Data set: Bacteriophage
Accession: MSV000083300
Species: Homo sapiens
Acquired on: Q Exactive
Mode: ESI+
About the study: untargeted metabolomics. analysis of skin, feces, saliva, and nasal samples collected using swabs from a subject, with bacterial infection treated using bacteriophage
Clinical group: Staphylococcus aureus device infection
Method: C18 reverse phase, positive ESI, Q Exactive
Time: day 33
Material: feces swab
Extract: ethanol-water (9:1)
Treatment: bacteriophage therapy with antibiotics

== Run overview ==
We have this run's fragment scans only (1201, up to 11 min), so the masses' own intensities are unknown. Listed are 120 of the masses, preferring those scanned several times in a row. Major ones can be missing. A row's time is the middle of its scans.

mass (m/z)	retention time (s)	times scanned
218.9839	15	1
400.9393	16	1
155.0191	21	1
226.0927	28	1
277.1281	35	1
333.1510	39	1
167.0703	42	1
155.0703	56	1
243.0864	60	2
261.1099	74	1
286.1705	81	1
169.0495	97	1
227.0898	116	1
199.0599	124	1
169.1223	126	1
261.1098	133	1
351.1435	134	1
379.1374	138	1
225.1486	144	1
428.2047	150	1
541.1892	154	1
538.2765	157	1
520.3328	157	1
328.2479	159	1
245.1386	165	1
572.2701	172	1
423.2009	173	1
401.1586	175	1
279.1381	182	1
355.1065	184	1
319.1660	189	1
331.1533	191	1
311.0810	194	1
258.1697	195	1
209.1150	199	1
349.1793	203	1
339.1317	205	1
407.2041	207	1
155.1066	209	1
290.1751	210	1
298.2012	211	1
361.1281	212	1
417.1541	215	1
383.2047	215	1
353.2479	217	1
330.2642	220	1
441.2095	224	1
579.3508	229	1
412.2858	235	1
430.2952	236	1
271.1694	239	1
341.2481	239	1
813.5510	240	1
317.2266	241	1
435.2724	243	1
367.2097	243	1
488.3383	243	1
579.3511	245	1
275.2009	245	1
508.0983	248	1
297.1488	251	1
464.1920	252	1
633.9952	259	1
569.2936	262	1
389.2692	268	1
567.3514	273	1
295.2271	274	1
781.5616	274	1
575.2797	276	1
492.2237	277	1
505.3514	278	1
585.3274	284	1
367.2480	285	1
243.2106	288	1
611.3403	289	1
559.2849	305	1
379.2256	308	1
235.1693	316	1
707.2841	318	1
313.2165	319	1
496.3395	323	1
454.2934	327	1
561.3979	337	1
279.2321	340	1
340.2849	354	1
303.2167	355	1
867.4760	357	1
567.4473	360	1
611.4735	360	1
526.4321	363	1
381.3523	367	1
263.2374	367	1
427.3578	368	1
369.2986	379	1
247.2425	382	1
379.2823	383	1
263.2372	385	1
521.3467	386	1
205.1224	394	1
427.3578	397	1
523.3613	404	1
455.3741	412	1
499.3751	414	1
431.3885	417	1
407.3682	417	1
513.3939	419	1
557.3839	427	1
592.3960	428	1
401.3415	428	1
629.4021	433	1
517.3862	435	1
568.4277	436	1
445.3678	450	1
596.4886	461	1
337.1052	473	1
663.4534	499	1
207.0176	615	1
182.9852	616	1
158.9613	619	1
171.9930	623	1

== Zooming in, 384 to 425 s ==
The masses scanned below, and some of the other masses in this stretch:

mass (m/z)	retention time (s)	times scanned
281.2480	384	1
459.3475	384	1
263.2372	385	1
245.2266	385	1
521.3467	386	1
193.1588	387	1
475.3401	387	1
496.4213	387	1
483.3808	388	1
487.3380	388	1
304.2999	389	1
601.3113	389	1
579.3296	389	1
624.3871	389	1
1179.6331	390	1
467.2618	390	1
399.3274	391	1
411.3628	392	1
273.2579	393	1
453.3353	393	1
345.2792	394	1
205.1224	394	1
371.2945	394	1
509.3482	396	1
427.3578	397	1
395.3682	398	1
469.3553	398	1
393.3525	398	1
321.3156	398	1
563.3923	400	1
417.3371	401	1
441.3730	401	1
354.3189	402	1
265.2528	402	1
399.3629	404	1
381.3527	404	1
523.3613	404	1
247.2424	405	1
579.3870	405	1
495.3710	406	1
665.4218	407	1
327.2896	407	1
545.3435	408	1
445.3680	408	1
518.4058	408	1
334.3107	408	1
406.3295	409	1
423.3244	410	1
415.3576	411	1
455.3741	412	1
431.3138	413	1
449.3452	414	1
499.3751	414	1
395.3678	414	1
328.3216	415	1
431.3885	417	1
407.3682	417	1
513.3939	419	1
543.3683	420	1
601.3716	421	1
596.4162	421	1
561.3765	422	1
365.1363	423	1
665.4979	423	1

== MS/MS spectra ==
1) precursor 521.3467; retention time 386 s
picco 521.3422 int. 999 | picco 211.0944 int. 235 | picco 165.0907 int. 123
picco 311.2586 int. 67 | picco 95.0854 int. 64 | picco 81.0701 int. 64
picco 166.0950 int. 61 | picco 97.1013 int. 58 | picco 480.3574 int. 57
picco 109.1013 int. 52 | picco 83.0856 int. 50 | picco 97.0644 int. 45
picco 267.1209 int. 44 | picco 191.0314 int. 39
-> Small ions: 109.1013 C8H13+, 97.1013 C7H13+, 95.0854 C7H11+, 83.0856 C6H11+, 81.0701 C6H9+.

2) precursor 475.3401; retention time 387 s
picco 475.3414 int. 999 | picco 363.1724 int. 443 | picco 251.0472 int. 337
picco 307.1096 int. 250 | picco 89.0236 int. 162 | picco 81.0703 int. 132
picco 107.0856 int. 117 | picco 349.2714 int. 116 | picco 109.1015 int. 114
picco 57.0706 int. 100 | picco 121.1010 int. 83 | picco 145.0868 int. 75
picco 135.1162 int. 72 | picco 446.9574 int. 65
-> Small ions: 121.1010 C9H13+, 109.1015 C8H13+, 107.0856 C8H11+, 89.0236 C3H5O3+, 81.0703 C6H9+.

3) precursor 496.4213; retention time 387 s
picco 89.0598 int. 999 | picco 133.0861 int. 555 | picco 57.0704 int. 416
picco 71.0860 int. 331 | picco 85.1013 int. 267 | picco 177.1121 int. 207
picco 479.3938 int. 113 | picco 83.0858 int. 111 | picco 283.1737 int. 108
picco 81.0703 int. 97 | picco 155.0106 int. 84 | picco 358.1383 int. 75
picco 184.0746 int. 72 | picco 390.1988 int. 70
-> Tentatively 3,6,9,12,15,18-Hexaoxadotriacontan-1-ol, CCCCCCCCCCCCCCOCCOCCOCCOCCOCCOCCO or a related isomer (C26H54O7, [M+NH4]+). Likely class: Organooxygen compounds.
Fragment ions:
57.0704 C4H9+
71.0860 C5H11+
81.0703 C6H9+
83.0858 C6H11+
85.1013 C6H13+
479.3938 C26H55O7+ (NH3 lost)

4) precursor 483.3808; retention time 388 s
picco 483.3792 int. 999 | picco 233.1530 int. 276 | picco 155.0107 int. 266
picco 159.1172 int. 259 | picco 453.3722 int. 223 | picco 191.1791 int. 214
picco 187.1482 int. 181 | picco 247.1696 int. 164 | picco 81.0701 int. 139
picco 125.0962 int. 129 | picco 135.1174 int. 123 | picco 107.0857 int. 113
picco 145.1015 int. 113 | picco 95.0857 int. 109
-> Small ions: 159.1172 C12H15+, 145.1015 C11H13+, 135.1174 C10H15+, 125.0962 C8H13O+, 107.0857 C8H11+, 95.0857 C7H11+, 81.0701 C6H9+.

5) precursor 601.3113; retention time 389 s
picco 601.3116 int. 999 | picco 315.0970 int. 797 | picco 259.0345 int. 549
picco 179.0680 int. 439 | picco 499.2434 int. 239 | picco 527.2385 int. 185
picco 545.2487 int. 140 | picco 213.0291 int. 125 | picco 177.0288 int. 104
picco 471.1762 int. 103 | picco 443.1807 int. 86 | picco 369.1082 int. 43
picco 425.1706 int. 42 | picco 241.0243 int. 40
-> Likely formula C28H51O10P ([M+Na]+, ion C28H51NaO10P+).
Fragment ions:
177.0288 C4H11NaO4P+
179.0680 C8H12NaO3+
213.0291 C7H11NaO4P+
241.0243 C8H11NaO5P+
259.0345 C8H13NaO6P+
315.0970 C12H21NaO6P+
369.1082 C15H23NaO7P+
425.1706 C19H31NaO7P+
443.1807 C19H33NaO8P+
471.1762 C20H33NaO9P+
499.2434 C23H41NaO8P+
527.2385 C24H41NaO9P+ (C4H10O lost)
545.2487 C24H43NaO10P+ (C4H8 lost)
601.3116 C28H51NaO10P+ (precursor)

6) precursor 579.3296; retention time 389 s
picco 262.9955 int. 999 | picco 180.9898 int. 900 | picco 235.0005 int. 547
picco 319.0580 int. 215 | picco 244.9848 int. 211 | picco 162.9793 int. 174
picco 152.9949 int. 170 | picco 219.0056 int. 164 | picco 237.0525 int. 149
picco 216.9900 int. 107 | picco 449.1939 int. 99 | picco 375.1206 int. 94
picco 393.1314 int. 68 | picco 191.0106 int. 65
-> Elutes with scan 5, and together they fit one molecule, C28H51O10P, as [M+Na]+ there and [M+H]+ here. So this ion is probably C28H52O10P+.
Fragment ions:
152.9949 C3H6O5P+
162.9793 C4H4O5P+
180.9898 C4H6O6P+
191.0106 C6H8O5P+
216.9900 C7H6O6P+
219.0056 C7H8O6P+
235.0005 C7H8O7P+
237.0525 C8H14O6P+
244.9848 C8H6O7P+
262.9955 C8H8O8P+
393.1314 C16H26O9P+
449.1939 C20H34O9P+

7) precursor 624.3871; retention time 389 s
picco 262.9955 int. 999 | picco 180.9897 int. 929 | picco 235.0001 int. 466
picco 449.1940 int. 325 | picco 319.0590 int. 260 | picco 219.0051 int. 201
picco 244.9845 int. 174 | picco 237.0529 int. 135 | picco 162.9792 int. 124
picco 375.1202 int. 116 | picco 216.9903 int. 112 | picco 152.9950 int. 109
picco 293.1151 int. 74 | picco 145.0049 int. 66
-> Tentative composition C30H59NO10P+.
Fragment ions:
145.0049 C5H6O3P+
152.9950 C3H6O5P+
162.9792 C4H4O5P+
180.9897 C4H6O6P+
216.9903 C7H6O6P+
219.0051 C7H8O6P+
235.0001 C7H8O7P+
237.0529 C8H14O6P+
244.9845 C8H6O7P+
262.9955 C8H8O8P+
293.1151 C12H22O6P+
319.0590 C12H16O8P+

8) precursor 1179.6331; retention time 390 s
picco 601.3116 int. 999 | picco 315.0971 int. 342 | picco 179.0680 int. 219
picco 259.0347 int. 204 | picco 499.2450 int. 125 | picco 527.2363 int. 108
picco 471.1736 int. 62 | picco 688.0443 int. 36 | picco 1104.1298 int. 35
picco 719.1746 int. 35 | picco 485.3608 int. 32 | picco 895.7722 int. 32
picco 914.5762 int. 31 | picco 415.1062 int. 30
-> Appears at about the same time as scan 5, and the two masses fit one molecule, C28H51O10P, as [M+Na]+ there and [2M+Na]+ here. The ion is then C56H102NaO20P2+.

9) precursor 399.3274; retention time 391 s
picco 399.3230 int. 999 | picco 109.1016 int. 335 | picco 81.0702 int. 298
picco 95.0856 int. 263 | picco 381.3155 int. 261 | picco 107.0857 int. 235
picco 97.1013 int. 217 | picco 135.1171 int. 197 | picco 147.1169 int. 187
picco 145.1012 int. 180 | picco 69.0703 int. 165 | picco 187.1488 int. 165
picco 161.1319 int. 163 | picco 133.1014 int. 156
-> Ranked ion formulas (unconfirmed): C27H43O2+ 0.87. If C27H43O2+: fragment formulas: 381.3155 C27H41O+, 187.1488 C14H19+, 161.1319 C12H17+, 147.1169 C11H15+, 145.1012 C11H13+, 135.1171 C10H15+, 133.1014 C10H13+, 109.1016 C8H13+, 107.0857 C8H11+, 97.1013 C7H13+, 95.0856 C7H11+, 81.0702 C6H9+, 69.0703 C5H9+.

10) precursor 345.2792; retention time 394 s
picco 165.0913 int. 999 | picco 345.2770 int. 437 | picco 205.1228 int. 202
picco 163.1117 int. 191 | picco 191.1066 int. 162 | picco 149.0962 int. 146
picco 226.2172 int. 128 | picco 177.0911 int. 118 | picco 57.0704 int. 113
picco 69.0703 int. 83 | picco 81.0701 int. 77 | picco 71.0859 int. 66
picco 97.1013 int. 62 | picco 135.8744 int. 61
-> Tentative composition C23H37O2+.
Fragment ions:
57.0704 C4H9+
69.0703 C5H9+
71.0859 C5H11+
81.0701 C6H9+
97.1013 C7H13+
149.0962 C10H13O+
163.1117 C11H15O+
165.0913 C10H13O2+
177.0911 C11H13O2+
191.1066 C12H15O2+
205.1228 C13H17O2+
345.2770 C23H37O2+ (precursor)
Possible structures (probability):
2-dec-2-enyl-2,5,7,8-tetramethyl-3,4-dihydrochromen-6-ol, CCCCCCCC=CCC1(C)CCc2c(C)c(O)c(C)c(C)c2O1 as [M+H]+: 0.18
Cc1c(C)c2c(c(C)c1O)CCC(C)(CCCCCCCCCCO)O2 as [M+H-H2O]+: 0.10
Cc1c(O)c(O)c(C)c2c1CCC(C)(CCCC(C)CCCC(C)C)O2 as [M+H-H2O]+: 0.07
none of these: 0.65

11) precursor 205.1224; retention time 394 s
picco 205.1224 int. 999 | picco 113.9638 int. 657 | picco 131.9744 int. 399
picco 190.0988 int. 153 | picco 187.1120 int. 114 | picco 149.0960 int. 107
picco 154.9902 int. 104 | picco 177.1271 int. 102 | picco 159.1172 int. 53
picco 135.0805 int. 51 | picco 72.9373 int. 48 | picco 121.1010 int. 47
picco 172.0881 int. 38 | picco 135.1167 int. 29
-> Likely inorganic or metal-containing ion.

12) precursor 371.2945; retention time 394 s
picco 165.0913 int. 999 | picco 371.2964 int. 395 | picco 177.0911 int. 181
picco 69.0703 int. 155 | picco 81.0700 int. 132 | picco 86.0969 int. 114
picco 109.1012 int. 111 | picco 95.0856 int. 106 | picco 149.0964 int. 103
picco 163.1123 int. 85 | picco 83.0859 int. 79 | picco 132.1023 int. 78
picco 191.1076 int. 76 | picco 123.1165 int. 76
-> Small ions: 163.1123 C11H15O+, 149.0964 C10H13O+, 132.1023 C6H14NO2+, 123.1165 C9H15+, 109.1012 C8H13+, 95.0856 C7H11+, 86.0969 C5H12N+, 83.0859 C6H11+, 81.0700 C6H9+, 69.0703 C5H9+.

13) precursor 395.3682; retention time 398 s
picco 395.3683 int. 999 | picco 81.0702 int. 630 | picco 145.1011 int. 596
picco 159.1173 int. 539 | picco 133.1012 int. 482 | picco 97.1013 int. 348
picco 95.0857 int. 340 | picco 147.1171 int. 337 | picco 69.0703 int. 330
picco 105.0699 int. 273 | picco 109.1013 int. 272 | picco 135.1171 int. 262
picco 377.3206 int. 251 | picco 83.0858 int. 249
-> Likely formula C29H50O2 ([M+H-2H2O]+, ion C29H47+). Likely class: Steroids and steroid derivatives.
Fragment ions:
69.0703 C5H9+
81.0702 C6H9+
83.0858 C6H11+
95.0857 C7H11+
97.1013 C7H13+
105.0699 C8H9+
109.1013 C8H13+
133.1012 C10H13+
135.1171 C10H15+
145.1011 C11H13+
147.1171 C11H15+
159.1173 C12H15+
395.3683 C29H47+ (precursor)

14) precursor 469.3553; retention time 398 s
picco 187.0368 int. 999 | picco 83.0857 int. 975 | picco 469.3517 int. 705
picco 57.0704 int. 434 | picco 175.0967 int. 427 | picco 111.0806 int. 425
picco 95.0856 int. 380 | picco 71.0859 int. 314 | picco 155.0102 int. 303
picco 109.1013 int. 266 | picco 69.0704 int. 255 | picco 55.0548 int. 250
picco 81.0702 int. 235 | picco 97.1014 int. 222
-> Small ions: 111.0806 C7H11O+, 109.1013 C8H13+, 97.1014 C7H13+, 95.0856 C7H11+, 83.0857 C6H11+, 81.0702 C6H9+, 71.0859 C5H11+, 69.0704 C5H9+, 57.0704 C4H9+, 55.0548 C4H7+.

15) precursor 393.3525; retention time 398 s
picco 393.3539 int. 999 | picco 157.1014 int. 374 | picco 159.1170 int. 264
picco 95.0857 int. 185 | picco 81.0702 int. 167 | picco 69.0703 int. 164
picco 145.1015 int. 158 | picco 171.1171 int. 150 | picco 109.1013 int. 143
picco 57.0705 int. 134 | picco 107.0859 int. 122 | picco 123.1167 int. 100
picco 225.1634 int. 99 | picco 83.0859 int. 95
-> Tentative composition C29H45+. Another ion of the same compound would help confirm this.
Fragment ions:
57.0705 C4H9+
69.0703 C5H9+
81.0702 C6H9+
83.0859 C6H11+
95.0857 C7H11+
107.0859 C8H11+
109.1013 C8H13+
123.1167 C9H15+
145.1015 C11H13+
157.1014 C12H13+
159.1170 C12H15+
171.1171 C13H15+
225.1634 C17H21+
393.3539 C29H45+ (precursor)

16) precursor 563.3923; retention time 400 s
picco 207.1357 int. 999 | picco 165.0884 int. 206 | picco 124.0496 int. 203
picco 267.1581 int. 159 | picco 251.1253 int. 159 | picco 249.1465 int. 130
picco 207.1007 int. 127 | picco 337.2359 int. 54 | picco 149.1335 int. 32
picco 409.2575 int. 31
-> Not annotated.

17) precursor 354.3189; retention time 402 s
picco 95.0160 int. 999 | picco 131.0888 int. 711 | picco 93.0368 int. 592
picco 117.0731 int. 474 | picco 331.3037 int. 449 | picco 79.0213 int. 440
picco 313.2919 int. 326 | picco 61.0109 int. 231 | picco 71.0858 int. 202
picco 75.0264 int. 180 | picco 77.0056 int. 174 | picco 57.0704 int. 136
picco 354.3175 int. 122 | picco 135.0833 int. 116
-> Small ions: 71.0858 C5H11+, 57.0704 C4H9+.

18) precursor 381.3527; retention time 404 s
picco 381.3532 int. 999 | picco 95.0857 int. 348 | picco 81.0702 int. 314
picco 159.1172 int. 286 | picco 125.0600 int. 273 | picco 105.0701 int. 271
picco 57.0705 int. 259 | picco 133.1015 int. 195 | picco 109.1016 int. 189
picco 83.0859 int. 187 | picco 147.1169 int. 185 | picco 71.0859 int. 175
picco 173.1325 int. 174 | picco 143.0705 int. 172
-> Likely formula C28H48O2 ([M+H-2H2O]+, ion C28H45+). Likely class: Steroids and steroid derivatives.
Fragment ions:
57.0705 C4H9+
71.0859 C5H11+
81.0702 C6H9+
83.0859 C6H11+
95.0857 C7H11+
105.0701 C8H9+
109.1016 C8H13+
133.1015 C10H13+
147.1169 C11H15+
159.1172 C12H15+
173.1325 C13H17+
381.3532 C28H45+ (precursor)

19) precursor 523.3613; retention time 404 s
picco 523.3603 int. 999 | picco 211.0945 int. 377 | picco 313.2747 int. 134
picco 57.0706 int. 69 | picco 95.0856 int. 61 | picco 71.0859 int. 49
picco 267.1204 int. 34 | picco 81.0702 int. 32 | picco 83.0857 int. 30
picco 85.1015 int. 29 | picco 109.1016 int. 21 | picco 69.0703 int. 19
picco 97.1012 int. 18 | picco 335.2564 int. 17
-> Tentative composition C28H52NaO7+.
Fragment ions:
57.0706 C4H9+
69.0703 C5H9+
71.0859 C5H11+
81.0702 C6H9+
83.0857 C6H11+
85.1015 C6H13+
95.0856 C7H11+
97.1012 C7H13+
109.1016 C8H13+
211.0945 C9H16NaO4+
267.1204 C12H20NaO5+
313.2747 C19H37O3+
335.2564 C19H36NaO3+
523.3603 C28H52NaO7+ (precursor)

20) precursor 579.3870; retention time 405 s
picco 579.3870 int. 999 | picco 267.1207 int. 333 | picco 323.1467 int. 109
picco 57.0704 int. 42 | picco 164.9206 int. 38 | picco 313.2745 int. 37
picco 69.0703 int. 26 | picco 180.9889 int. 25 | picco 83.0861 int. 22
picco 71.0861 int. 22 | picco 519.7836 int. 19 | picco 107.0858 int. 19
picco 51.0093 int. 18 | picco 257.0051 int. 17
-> Tentative composition C31H56NaO8+.
Fragment ions:
57.0704 C4H9+
69.0703 C5H9+
71.0861 C5H11+
83.0861 C6H11+
107.0858 C8H11+
267.1207 C12H20NaO5+
313.2745 C19H37O3+
323.1467 C15H24NaO6+
579.3870 C31H56NaO8+ (precursor)

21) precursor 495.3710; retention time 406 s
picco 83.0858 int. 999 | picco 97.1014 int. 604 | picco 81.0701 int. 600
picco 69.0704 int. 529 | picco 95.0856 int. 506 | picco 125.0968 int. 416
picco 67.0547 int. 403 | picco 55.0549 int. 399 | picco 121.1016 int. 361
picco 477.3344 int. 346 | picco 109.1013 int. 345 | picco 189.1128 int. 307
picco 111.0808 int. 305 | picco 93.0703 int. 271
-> Small ions: 125.0968 C8H13O+, 121.1016 C9H13+, 111.0808 C7H11O+, 109.1013 C8H13+, 97.1014 C7H13+, 95.0856 C7H11+, 93.0703 C7H9+, 83.0858 C6H11+, 81.0701 C6H9+, 69.0704 C5H9+, 67.0547 C5H7+, 55.0549 C4H7+.

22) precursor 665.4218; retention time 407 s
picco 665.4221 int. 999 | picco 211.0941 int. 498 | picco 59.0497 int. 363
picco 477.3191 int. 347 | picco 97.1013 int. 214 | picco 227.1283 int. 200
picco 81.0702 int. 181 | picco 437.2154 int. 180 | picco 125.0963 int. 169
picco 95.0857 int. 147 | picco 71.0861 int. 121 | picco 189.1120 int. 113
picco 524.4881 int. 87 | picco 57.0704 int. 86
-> Tentative composition C35H62NaO10+.
Fragment ions:
57.0704 C4H9+
59.0497 C3H7O+
71.0861 C5H11+
81.0702 C6H9+
95.0857 C7H11+
97.1013 C7H13+
125.0963 C8H13O+
189.1120 C9H17O4+
211.0941 C9H16NaO4+
227.1283 C12H19O4+
437.2154 C21H34NaO8+
477.3191 C26H46NaO6+
665.4221 C35H62NaO10+ (precursor)

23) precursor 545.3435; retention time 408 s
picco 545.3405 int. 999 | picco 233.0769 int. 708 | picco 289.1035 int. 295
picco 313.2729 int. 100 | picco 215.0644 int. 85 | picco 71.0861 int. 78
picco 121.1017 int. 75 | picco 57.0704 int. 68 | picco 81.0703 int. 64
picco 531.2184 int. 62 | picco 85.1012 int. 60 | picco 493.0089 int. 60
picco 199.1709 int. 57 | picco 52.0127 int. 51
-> Small ions: 121.1017 C9H13+, 85.1012 C6H13+, 81.0703 C6H9+, 71.0861 C5H11+, 57.0704 C4H9+.

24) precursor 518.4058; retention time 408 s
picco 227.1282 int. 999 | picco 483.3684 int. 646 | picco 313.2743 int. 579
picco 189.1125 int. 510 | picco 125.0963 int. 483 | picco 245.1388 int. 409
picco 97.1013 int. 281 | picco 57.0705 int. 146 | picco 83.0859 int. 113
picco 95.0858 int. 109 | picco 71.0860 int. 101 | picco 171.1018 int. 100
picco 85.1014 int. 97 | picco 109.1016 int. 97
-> Tentative composition C28H56NO7+.
Fragment ions:
57.0705 C4H9+
71.0860 C5H11+
83.0859 C6H11+
85.1014 C6H13+
95.0858 C7H11+
97.1013 C7H13+
109.1016 C8H13+
125.0963 C8H13O+
171.1018 C9H15O3+
189.1125 C9H17O4+
227.1282 C12H19O4+
245.1388 C12H21O5+
313.2743 C19H37O3+
483.3684 C28H51O6+ (H2O + NH3 lost)

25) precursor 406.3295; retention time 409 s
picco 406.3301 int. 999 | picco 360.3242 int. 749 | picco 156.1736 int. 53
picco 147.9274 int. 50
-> Tentative composition C23H45NNaO3+.
Fragment ions:
360.3242 C22H43NNaO+ (CH2O2 lost)
406.3301 C23H45NNaO3+ (precursor)
Possible structures for C23H45NO3 [M+Na]+ (probability):
11-(dodecanoylamino)undecanoic acid, CCCCCCCCCCCC(=O)NCCCCCCCCCCC(=O)O: 0.07
Serinolamide A, CCCCCCCCCCCCCC=CCCC(=O)N(C)C(CO)COC: 0.05
none of these: 0.88

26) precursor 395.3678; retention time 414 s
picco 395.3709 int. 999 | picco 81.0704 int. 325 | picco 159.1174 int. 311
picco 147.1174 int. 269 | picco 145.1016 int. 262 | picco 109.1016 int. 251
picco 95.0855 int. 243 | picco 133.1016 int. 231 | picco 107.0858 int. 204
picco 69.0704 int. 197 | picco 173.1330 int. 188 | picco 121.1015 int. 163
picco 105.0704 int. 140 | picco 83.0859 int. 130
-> Ranked ion formulas (unconfirmed): C29H47+ 0.90. If C29H47+: fragment formulas: 173.1330 C13H17+, 159.1174 C12H15+, 147.1174 C11H15+, 145.1016 C11H13+, 133.1016 C10H13+, 121.1015 C9H13+, 109.1016 C8H13+, 107.0858 C8H11+, 105.0704 C8H9+, 95.0855 C7H11+, 83.0859 C6H11+, 81.0704 C6H9+, 69.0704 C5H9+.

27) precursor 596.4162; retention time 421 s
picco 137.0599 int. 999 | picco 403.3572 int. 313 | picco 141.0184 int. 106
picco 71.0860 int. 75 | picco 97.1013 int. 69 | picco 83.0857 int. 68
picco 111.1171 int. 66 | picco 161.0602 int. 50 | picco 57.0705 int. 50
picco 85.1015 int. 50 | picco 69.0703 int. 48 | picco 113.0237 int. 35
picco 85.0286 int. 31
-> Likely formula C33H54O8 ([M+NH4]+, ion C33H58NO8+).
Fragment ions:
57.0705 C4H9+
69.0703 C5H9+
71.0860 C5H11+
83.0857 C6H11+
85.1015 C6H13+
97.1013 C7H13+
111.1171 C8H15+
137.0599 C8H9O2+
141.0184 C6H5O4+
161.0602 C10H9O2+
403.3572 C27H47O2+

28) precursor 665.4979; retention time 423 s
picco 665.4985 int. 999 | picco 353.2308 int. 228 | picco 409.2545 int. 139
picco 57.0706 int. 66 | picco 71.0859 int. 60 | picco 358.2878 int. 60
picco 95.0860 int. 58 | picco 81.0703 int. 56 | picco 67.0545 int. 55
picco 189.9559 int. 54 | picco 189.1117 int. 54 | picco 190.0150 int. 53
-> Small ions: 95.0860 C7H11+, 81.0703 C6H9+, 71.0859 C5H11+, 67.0545 C5H7+.

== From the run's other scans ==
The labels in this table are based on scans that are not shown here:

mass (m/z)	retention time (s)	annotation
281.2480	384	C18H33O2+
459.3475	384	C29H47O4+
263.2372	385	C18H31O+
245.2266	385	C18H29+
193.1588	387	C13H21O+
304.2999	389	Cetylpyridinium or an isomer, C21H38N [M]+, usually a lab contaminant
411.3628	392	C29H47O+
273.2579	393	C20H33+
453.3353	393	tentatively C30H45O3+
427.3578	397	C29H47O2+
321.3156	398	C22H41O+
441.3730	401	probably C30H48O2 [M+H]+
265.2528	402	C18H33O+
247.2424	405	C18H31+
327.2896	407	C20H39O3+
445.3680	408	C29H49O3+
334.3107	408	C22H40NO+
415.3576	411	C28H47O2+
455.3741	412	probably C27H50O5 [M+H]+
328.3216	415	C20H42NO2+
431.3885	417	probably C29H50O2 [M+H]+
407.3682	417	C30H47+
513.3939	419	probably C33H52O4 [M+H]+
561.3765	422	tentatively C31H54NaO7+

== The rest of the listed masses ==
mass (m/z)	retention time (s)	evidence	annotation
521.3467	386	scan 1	unlabelled
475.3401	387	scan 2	unlabelled
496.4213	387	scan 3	tentatively 3,6,9,12,15,18-Hexaoxadotriacontan-1-ol or an isomer, C26H54O7 [M+NH4]+, usually a lab contaminant
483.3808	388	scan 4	unlabelled
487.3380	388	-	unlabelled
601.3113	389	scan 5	probably C28H51O10P [M+Na]+
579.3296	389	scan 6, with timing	probably [M+H]+ of the molecule that gives 601.3113 (C28H51O10P)
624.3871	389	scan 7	tentatively C30H59NO10P+
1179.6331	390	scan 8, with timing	probably [2M+Na]+ of the molecule that gives 601.3113 (C28H51O10P)
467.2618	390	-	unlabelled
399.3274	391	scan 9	unlabelled
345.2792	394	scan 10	tentatively C23H37O2+
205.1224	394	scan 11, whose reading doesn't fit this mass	unlabelled
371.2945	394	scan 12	unlabelled
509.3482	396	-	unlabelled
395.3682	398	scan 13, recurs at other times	probably C29H50O2 [M+H-2H2O]+ (perhaps background, or a peak's tail)
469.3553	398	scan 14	unlabelled
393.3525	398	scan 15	tentatively C29H45+
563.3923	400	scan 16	unlabelled
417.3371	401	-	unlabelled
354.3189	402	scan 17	unlabelled
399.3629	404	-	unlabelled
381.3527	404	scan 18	probably C28H48O2 [M+H-2H2O]+
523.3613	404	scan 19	tentatively C28H52NaO7+
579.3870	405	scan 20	tentatively C31H56NaO8+
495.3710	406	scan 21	unlabelled
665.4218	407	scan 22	tentatively C35H62NaO10+
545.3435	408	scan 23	unlabelled
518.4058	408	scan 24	tentatively C28H56NO7+
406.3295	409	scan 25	tentatively C23H45NNaO3+
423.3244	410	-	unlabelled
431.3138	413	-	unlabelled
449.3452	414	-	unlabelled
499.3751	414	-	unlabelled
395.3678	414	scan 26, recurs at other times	unlabelled (perhaps background, or a peak's tail)
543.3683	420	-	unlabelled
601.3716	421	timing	probably [M+Na]+ of the molecule that gives 596.4162 (C33H54O8)
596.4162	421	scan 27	probably C33H54O8 [M+NH4]+
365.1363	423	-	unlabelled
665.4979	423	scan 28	unlabelled

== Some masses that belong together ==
- At 389 s, 3 masses probably come from one molecule, C28H51O10P: 601.3113 [M+Na]+, 579.3296 [M+H]+ and 1179.6331 [2M+Na]+.
- At 421 s, 2 masses probably come from one molecule, C33H54O8: 596.4162 [M+NH4]+ and 601.3716 [M+Na]+.